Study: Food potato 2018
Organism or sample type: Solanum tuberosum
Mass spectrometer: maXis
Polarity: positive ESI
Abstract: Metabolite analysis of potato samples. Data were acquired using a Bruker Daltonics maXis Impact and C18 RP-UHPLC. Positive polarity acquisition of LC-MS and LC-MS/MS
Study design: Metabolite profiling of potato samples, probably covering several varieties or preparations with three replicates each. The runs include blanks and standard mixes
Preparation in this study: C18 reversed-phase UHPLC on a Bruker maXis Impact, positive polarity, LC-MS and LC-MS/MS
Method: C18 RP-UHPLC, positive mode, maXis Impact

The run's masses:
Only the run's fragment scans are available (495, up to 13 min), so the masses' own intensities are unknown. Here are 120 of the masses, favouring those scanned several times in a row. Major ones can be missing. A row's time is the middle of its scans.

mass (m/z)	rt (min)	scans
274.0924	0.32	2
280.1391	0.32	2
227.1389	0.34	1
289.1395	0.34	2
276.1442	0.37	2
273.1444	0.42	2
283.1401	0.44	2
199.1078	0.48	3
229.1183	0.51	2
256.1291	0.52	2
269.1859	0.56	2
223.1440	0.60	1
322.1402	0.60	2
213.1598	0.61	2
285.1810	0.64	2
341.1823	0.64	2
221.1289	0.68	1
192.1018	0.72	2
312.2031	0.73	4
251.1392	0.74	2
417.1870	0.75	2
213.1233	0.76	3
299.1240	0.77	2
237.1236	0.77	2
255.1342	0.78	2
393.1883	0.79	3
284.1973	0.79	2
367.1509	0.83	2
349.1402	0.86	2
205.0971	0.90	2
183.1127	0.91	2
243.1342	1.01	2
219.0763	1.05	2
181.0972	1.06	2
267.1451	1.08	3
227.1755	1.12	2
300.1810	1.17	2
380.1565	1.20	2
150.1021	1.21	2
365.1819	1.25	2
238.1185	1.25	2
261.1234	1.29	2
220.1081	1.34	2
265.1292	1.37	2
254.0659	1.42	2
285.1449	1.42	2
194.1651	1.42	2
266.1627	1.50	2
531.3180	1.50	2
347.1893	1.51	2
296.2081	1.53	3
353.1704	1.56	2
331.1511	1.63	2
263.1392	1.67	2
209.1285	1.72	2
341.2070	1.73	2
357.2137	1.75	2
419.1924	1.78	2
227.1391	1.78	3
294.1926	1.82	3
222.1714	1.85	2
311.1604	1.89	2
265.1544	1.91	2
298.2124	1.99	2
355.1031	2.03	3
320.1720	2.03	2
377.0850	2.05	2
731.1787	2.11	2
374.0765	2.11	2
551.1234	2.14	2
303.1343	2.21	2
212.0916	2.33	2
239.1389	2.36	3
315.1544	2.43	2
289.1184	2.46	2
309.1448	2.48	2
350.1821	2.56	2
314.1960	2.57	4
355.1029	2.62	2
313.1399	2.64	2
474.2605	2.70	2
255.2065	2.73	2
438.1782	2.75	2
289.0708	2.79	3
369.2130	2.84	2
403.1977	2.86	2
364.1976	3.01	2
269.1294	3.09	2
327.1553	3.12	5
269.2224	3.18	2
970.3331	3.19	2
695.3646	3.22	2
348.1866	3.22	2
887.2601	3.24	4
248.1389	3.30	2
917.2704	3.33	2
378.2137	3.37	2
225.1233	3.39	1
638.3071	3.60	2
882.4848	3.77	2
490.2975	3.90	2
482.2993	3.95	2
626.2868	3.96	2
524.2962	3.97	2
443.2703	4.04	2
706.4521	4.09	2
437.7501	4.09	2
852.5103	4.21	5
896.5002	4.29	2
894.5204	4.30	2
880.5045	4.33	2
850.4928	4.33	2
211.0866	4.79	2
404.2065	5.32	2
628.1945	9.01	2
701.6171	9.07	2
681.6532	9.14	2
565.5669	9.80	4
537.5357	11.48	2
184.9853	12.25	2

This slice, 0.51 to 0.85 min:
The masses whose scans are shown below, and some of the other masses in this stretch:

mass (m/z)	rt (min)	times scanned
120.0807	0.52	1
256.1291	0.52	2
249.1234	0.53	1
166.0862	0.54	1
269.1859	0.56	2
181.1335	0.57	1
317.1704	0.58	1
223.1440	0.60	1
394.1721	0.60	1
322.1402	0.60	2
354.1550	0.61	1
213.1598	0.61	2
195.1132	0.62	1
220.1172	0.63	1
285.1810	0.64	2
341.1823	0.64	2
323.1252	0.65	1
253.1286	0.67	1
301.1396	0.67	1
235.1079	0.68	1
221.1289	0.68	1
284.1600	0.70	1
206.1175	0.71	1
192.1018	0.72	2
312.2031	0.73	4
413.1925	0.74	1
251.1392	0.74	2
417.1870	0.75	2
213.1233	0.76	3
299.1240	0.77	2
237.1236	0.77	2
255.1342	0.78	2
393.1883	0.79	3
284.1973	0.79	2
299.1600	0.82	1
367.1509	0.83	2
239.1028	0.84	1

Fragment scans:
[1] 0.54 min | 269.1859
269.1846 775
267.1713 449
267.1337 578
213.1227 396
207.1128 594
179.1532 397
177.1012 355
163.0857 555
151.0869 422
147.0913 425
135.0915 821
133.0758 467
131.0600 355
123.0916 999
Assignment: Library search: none. Candidate ion formulas, none certain: C14H25N2O3+, score 0.37. Mass differences fit C4H8 to 213.1227. Small ions: 135.0915 C8H11N2+, 123.0916 C7H11N2+.

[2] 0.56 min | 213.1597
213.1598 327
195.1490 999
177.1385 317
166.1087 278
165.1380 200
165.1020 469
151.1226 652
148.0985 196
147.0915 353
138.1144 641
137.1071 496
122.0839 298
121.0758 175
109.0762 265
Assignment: The ion is C11H21N2O2+. Confidence 0.99. Likely class: Azoles.
Annotated peaks: 109.0762 = C6H9N2+; 122.0839 = C7H10N2+•; 137.1071 = C8H13N2+ loss of C3H8O2; 147.0915 = C9H11N2+; 148.0985 = C9H12N2+•; 151.1226 = C9H15N2+ loss of C2H6O2; 165.1020 = C9H13N2O+; 165.1380 = C10H17N2+ loss of CH4O2; 177.1385 = C11H17N2+ loss of 2 H2O; 195.1490 = C11H19N2O+ loss of H2O; 213.1598 = C11H21N2O2+ (precursor)

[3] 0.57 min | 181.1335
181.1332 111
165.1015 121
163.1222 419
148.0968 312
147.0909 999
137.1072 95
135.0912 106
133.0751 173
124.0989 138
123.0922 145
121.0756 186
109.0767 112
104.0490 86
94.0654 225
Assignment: Ion C10H17N2O+, likely [M+H]+ of C10H16N2O; structure open. Confidence 0.99.
Annotated peaks: 94.0654 = C6H8N+ loss of C4H9NO; 104.0490 = C7H6N+; 109.0767 = C6H9N2+ loss of C4H8O; 121.0756 = C7H9N2+ loss of C3H8O; 123.0922 = C7H11N2+ loss of C3H6O; 133.0751 = C8H9N2+; 135.0912 = C8H11N2+ loss of C2H6O; 137.1072 = C8H13N2+ loss of C2H4O; 147.0909 = C9H11N2+; 163.1222 = C10H15N2+ loss of H2O; 165.1015 = C9H13N2O+ loss of CH4; 181.1332 = C10H17N2O+ (precursor)

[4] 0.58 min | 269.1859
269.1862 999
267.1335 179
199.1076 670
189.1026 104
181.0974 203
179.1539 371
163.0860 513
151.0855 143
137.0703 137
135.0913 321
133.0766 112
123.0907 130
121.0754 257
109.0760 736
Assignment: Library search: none. Candidate ion formulas, none certain: C14H25N2O3+, score 0.44. Small ions: 135.0913 C8H11N2+, 123.0907 C7H11N2+, 121.0754 C7H9N2+, 109.0760 C6H9N2+.

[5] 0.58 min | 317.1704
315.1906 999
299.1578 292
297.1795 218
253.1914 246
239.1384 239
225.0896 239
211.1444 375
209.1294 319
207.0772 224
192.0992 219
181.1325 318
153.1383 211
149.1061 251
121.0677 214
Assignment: Ion C14H25N2O6+, likely [M+H]+ of C14H24N2O6; structure open. Confidence 0.90. Likely class: Diazines. A better scan would help confirm this.
Structure candidates for C14H24N2O6 [M+H]+, most likely first: CC(c1cnc(C(C)C(O)C(O)CO)cn1)C(O)C(O)CO 15%; none of these 85%
Annotated peaks: 149.1061 = C9H13N2+; 153.1383 = C9H17N2+; 181.1325 = C10H17N2O+; 211.1444 = C11H19N2O2+; 239.1384 = C12H19N2O3+ loss of C2H6O3

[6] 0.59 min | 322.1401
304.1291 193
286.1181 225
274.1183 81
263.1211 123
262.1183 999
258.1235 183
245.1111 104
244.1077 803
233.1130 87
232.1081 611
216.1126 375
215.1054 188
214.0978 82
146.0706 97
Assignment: Ion C15H20N3O5+, likely [M+H]+ of C15H19N3O5; structure open. Confidence 0.98.
Annotated peaks: 146.0706 = C8H8N3+; 214.0978 = C12H12N3O+; 215.1054 = C14H15O2+; 216.1126 = C12H14N3O+; 232.1081 = C12H14N3O2+ loss of C3H6O3; 244.1077 = C13H14N3O2+ loss of C2H6O3; 258.1235 = C14H16N3O2+ loss of CH2O2 + H2O; 262.1183 = C13H16N3O3+ loss of C2H4O2; 274.1183 = C14H16N3O3+ loss of CH4O2; 286.1181 = C15H16N3O3+ loss of 2 H2O; 304.1291 = C15H18N3O4+ loss of H2O

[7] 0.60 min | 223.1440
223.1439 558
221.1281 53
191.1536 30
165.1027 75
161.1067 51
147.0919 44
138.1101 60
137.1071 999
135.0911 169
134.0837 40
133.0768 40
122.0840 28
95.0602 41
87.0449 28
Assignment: The ion is C12H19N2O2+. Confidence 0.98.
Annotated peaks: 95.0602 = C5H7N2+; 135.0911 = C8H11N2+ loss of C4H8O2; 137.1071 = C8H13N2+ loss of C4H6O2; 147.0919 = C9H11N2+ loss of C3H8O2; 161.1067 = C10H13N2+ loss of C2H6O2; 165.1027 = C9H13N2O+ loss of C3H6O; 223.1439 = C12H19N2O2+ (precursor)

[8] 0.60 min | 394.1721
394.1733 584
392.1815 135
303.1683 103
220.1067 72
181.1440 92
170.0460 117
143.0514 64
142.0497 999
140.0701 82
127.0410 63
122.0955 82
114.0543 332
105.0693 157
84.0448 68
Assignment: Ion C17H24N5O6+, likely [M+H]+ of C17H23N5O6; structure open. Confidence 0.73. Likely class: Carboxylic acids and derivatives.
Annotated peaks: 84.0448 = C4H6NO+; 105.0693 = C8H9+; 114.0543 = C5H8NO2+; 122.0955 = C8H12N+; 140.0701 = C7H10NO2+; 142.0497 = C6H8NO3+; 181.1440 = C9H17N4+; 220.1067 = C11H14N3O2+; 303.1683 = C15H21N5O2+•; 394.1733 = C17H24N5O6+ (precursor)

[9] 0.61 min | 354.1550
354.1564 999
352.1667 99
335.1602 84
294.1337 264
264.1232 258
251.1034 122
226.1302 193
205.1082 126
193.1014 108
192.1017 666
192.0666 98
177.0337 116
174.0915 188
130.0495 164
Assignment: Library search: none. Formula: undetermined. Mass differences fit C2H4O2 to 294.1337, C6H10O5 to 192.1017, C6H12O6 to 174.0915. Small ions: 130.0495 C5H8NO3+.

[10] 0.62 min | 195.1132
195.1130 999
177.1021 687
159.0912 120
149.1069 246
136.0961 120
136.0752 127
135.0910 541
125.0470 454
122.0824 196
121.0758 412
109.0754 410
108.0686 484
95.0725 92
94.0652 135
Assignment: Ion C10H15N2O2+, likely [M+H]+ of C10H14N2O2; structure open. Confidence 1.00. Likely class: Carboxylic acids and derivatives.
Annotated peaks: 94.0652 = C6H8N+; 108.0686 = C6H8N2+•; 109.0754 = C6H9N2+ loss of C4H6O2; 121.0758 = C7H9N2+ loss of C3H6O2; 125.0470 = C6H7NO2+•; 135.0910 = C8H11N2+ loss of C2H4O2; 136.0752 = C8H10NO+ loss of C2H5NO; 149.1069 = C9H13N2+ loss of CH2O2; 159.0912 = C10H11N2+ loss of 2 H2O; 177.1021 = C10H13N2O+ loss of H2O; 195.1130 = C10H15N2O2+ (precursor)

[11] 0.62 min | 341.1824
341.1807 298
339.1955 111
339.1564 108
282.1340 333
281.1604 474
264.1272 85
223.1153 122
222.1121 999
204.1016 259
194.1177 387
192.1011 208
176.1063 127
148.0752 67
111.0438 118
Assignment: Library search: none. Candidate ion formulas, none certain: C15H25N4O5+, score 0.88. The first would be C15H24N4O5 as [M+H]+. If C15H25N4O5+: fragment formulas: 282.1340 C14H20NO5+, 281.1604 C13H21N4O3+, 222.1121 C12H16NO3+, 204.1016 C12H14NO2+, 194.1177 C11H16NO2+, 192.1011 C11H14NO2+, 176.1063 C11H14NO+, 148.0752 C9H10NO+, 111.0438 C6H7O2+. Mass differences fit C2H4O2 to 281.1604.

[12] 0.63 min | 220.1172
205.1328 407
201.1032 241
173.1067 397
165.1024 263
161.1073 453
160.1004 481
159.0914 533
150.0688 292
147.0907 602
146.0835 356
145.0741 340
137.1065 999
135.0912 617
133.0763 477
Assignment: Tentative composition C9H18NO5+. A better scan would help confirm this. Some main peaks are unassigned, so the spectrum may be mixed.

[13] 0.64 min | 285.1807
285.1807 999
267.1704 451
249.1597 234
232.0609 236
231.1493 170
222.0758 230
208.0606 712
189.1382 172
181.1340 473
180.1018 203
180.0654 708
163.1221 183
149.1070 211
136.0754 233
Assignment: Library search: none. Formula: undetermined. Mass differences fit H2O to 267.1704, 2 H2O to 249.1597, 3 H2O to 231.1493. Small ions: 163.1221 C10H15N2+, 149.1070 C9H13N2+.

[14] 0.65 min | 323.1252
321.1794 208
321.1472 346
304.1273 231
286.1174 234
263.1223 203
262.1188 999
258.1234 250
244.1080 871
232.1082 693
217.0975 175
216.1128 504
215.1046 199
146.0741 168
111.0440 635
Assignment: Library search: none. Candidate ion formulas, none certain: C18H20NaO4+, score 0.12. Small ions: 111.0440 C6H7O2+.

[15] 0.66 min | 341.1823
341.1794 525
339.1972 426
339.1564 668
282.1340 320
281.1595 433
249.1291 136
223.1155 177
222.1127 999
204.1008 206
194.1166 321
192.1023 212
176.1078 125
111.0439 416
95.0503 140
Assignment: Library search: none. Formula: undetermined. Mass differences fit C2H4O2 to 281.1595.

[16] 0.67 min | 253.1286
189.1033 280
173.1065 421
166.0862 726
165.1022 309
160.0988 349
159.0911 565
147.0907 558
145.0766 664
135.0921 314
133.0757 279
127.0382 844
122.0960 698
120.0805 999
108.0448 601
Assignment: Ion C11H17N4O3+, likely [M+H]+ of C11H16N4O3; structure open. A better scan would help confirm this. Confidence 0.70.
Annotated peaks: 108.0448 = C6H6NO+; 120.0805 = C8H10N+; 122.0960 = C8H12N+; 127.0382 = C6H7O3+; 133.0757 = C8H9N2+; 135.0921 = C8H11N2+; 145.0766 = C9H9N2+; 147.0907 = C9H11N2+; 159.0911 = C10H11N2+ loss of CH6N2O3; 160.0988 = C10H12N2+•; 165.1022 = C9H13N2O+ loss of C2H4N2O2; 166.0862 = C9H12NO2+ loss of C2H5N3O

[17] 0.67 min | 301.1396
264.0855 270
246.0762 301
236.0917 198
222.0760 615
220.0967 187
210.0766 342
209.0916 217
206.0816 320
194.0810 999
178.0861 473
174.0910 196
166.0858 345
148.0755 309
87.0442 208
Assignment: The ion is C13H21N2O6+. A better scan would help confirm this. Confidence 0.95.
Annotated peaks: 87.0442 = C4H7O2+; 148.0755 = C9H10NO+; 166.0858 = C9H12NO2+; 174.0910 = C11H12NO+; 178.0861 = C10H12NO2+; 194.0810 = C10H12NO3+; 206.0816 = C11H12NO3+; 209.0916 = C10H13N2O3+ loss of C3H8O3; 210.0766 = C10H12NO4+ loss of C3H9NO2; 220.0967 = C12H14NO3+; 222.0760 = C11H12NO4+; 236.0917 = C12H14NO4+

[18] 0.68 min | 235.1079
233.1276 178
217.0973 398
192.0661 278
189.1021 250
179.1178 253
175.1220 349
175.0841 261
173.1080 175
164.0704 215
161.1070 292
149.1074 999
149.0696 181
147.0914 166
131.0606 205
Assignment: Ion C12H15N2O3+, likely [M+H]+ of C12H14N2O3; structure open. Confidence 0.84.
Annotated peaks: 131.0606 = C8H7N2+; 147.0914 = C9H11N2+ loss of C3H4O3; 149.1074 = C9H13N2+ loss of C3H2O3; 161.1070 = C10H13N2+ loss of C2H2O3; 164.0704 = C9H10NO2+ loss of C3H5NO; 179.1178 = C10H15N2O+ loss of C2O2; 189.1021 = C11H13N2O+ loss of CH2O2; 192.0661 = C10H10NO3+ loss of C2H5N; 217.0973 = C12H13N2O2+ loss of H2O

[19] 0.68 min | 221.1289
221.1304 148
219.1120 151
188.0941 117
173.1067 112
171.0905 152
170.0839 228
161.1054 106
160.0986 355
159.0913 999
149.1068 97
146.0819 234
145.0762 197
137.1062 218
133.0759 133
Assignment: The ion is C12H17N2O2+. Confidence 1.00.
Annotated peaks: 133.0759 = C8H9N2+ loss of C4H8O2; 137.1062 = C8H13N2+ loss of C4H4O2; 145.0762 = C9H9N2+ loss of C3H8O2; 149.1068 = C9H13N2+ loss of C3H4O2; 159.0913 = C10H11N2+ loss of C2H6O2; 160.0986 = C10H12N2+•; 170.0839 = C11H10N2+•; 171.0905 = C11H11N2+; 173.1067 = C11H13N2+ loss of CH4O2; 188.0941 = C11H12N2O+•; 221.1304 = C12H17N2O2+ (precursor)

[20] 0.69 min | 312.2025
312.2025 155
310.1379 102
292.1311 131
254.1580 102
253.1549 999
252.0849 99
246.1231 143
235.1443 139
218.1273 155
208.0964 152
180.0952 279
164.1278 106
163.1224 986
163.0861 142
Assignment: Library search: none. Candidate ion formulas, none certain: C14H26N5O3+, score 0.35. Small ions: 163.1224 C10H15N2+.

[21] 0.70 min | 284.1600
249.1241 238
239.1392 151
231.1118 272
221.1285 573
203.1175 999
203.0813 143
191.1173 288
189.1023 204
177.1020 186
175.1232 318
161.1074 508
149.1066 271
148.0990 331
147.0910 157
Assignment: The ion is C13H22N3O4+. Confidence 0.91.
Annotated peaks: 147.0910 = C9H11N2+; 148.0990 = C9H12N2+•; 149.1066 = C9H13N2+; 161.1074 = C10H13N2+; 175.1232 = C11H15N2+; 177.1020 = C10H13N2O+; 189.1023 = C11H13N2O+; 191.1173 = C11H15N2O+ loss of C2H7NO3; 203.0813 = C11H11N2O2+; 203.1175 = C12H15N2O+; 221.1285 = C12H17N2O2+ loss of CH5NO2; 231.1118 = C13H15N2O2+ loss of 2 H2O + NH3; 239.1392 = C12H19N2O3+ loss of CH3NO; 249.1241 = C13H17N2O3+ loss of H2O + NH3

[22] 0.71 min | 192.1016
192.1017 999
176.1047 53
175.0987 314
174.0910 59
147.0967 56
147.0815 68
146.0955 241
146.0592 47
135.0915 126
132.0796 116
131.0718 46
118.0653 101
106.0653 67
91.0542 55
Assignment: The ion is C11H14NO2+. Confidence 0.98.
Annotated peaks: 91.0542 = C7H7+; 106.0653 = C7H8N+ loss of C4H6O2; 118.0653 = C8H8N+ loss of C3H6O2; 131.0718 = C9H9N+•; 132.0796 = C9H10N+ loss of C2H4O2; 146.0592 = C9H8NO+ loss of C2H6O; 146.0955 = C10H12N+ loss of CH2O2; 174.0910 = C11H12NO+ loss of H2O; 175.0987 = C11H13NO+•; 192.1017 = C11H14NO2+ (precursor)

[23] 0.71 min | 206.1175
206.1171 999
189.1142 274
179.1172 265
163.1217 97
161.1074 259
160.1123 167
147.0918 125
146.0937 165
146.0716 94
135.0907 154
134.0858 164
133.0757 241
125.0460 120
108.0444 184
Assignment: Ion C12H16NO2+, likely [M+H]+ of C12H15NO2; structure open.

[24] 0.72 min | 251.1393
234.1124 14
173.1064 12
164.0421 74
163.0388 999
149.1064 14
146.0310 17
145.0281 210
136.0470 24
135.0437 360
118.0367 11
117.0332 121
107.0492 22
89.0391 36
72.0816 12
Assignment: [M+H]+ of C13H18N2O3, probably Caffeoyl putrescin, NCCCCNC(=O)C=Cc1ccc(O)c(O)c1. Confidence 0.88. Likely class: Cinnamic acids and derivatives.
Structure candidates for C13H18N2O3 [M+H]+, most likely first: Caffeoyl putrescin, NCCCCNC(=O)C=Cc1ccc(O)c(O)c1 88%; none of these 12%
Annotated peaks: 117.0332 = C8H5O+; 135.0437 = C8H7O2+ from *C=Cc1ccc(O)c(O)c1; 163.0388 = C9H7O3+ caffeoyl acylium

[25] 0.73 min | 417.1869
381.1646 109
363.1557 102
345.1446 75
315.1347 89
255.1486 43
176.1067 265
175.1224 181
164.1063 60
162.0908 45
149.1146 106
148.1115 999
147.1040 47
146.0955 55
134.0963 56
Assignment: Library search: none. Candidate ion formulas, none certain: C18H29N2O9+, score 0.39. Mass differences fit 2 H2O to 381.1646, 3 H2O to 363.1557. Small ions: 148.1115 C10H14N+, 146.0955 C10H12N+, 134.0963 C9H12N+.

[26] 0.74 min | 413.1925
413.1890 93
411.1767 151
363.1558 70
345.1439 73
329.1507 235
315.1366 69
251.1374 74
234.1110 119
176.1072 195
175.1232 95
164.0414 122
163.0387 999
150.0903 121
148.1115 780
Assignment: Ion C19H29N2O8+, likely [M+H]+ of C19H28N2O8; structure open. Confidence 0.91. Likely class: Cinnamic acids and derivatives.
Structure candidates for C19H28N2O8 [M+H]+, most likely first: O=C(C=Cc1ccc(O)c(O)c1)NCCCCNCC(=O)C(O)C(O)C(O)CO (in silico) 18%; none of these 82%
Annotated peaks: 148.1115 = C10H14N+; 150.0903 = C9H12NO+; 163.0387 = C9H7O3+; 175.1232 = C11H15N2+; 176.1072 = C11H14NO+; 234.1110 = C13H16NO3+; 251.1374 = C13H19N2O3+; 329.1507 = C18H21N2O4+; 345.1439 = C18H21N2O5+; 363.1558 = C18H23N2O6+; 413.1890 = C19H29N2O8+ (precursor)

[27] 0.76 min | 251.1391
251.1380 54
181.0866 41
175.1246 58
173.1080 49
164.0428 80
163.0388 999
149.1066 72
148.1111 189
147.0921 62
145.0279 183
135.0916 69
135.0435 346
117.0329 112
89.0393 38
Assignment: [M+H]+ of C13H18N2O3, probably Caffeoyl putrescin, NCCCCNC(=O)C=Cc1ccc(O)c(O)c1. Confidence 0.83. Likely class: Cinnamic acids and derivatives.
Structure candidates for C13H18N2O3 [M+H]+, most likely first: Caffeoyl putrescin, NCCCCNC(=O)C=Cc1ccc(O)c(O)c1 83%; none of these 17%
Annotated peaks: 117.0329 = C8H5O+; 135.0435 = C8H7O2+ from *C=Cc1ccc(O)c(O)c1; 135.0916 = C8H11N2+; 147.0921 = C9H11N2+; 148.1111 = C10H14N+; 149.1066 = C9H13N2+; 163.0388 = C9H7O3+ caffeoyl acylium; 173.1080 = C11H13N2+ loss of C2H6O3; 251.1380 = C13H19N2O3+ (precursor)

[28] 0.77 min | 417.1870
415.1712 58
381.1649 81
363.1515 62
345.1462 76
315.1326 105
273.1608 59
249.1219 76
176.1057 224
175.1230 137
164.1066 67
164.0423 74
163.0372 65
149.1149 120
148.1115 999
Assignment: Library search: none. Formula: undetermined. Small ions: 148.1115 C10H14N+.

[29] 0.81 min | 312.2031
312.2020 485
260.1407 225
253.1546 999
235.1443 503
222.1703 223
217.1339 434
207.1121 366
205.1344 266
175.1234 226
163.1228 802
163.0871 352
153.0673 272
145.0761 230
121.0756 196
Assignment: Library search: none. Candidate ion formulas, none certain: C14H26N5O3+, score 0.59. The first would be C14H25N5O3 as [M+H]+. If C14H26N5O3+: fragment formulas: 253.1546 C13H21N2O3+, 235.1443 C13H19N2O2+, 222.1703 C11H20N5+, 217.1339 C13H17N2O+, 207.1121 C11H15N2O2+, 175.1234 C11H15N2+, 163.1228 C10H15N2+, 163.0871 C9H11N2O+, 145.0761 C9H9N2+, 121.0756 C7H9N2+.

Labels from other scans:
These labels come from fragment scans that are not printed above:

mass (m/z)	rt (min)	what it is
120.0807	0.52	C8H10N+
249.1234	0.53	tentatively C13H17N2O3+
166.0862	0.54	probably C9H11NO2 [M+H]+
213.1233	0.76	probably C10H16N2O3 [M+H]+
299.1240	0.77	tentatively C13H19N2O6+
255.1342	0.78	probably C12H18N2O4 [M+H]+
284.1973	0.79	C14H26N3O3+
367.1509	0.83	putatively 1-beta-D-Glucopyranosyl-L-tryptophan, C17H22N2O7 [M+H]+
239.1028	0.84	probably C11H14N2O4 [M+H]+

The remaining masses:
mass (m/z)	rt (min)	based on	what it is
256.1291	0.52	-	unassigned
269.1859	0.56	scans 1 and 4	unassigned
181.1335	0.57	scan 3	probably C10H16N2O [M+H]+
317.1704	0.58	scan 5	probably C14H24N2O6 [M+H]+
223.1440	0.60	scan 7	C12H19N2O2+
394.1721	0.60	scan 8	probably C17H23N5O6 [M+H]+
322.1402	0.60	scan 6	probably C15H19N3O5 [M+H]+
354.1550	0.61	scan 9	unassigned
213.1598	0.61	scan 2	C11H21N2O2+
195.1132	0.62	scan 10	probably C10H14N2O2 [M+H]+
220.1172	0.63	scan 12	tentatively C9H18NO5+ (the spectrum may be mixed)
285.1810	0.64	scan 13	unassigned
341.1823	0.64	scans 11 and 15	unassigned
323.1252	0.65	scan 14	unassigned
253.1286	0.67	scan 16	probably C11H16N4O3 [M+H]+
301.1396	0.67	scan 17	probably C13H21N2O6+
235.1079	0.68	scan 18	probably C12H14N2O3 [M+H]+
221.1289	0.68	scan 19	C12H17N2O2+
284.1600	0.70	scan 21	C13H22N3O4+
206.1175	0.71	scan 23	probably C12H15NO2 [M+H]+
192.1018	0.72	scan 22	C11H14NO2+
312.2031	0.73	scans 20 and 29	unassigned
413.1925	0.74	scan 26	probably C19H28N2O8 [M+H]+
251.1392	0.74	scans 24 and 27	likely Caffeoyl putrescin, C13H18N2O3 [M+H]+
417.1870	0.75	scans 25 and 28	unassigned
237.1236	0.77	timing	probably [M+H-H2O]+ of the molecule that gives 255.1342 (C12H18N2O4)
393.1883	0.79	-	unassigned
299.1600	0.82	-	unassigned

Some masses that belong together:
- At 0.78 min, 2 masses probably come from one molecule, C12H18N2O4: 255.1342 [M+H]+ and 237.1236 [M+H-H2O]+.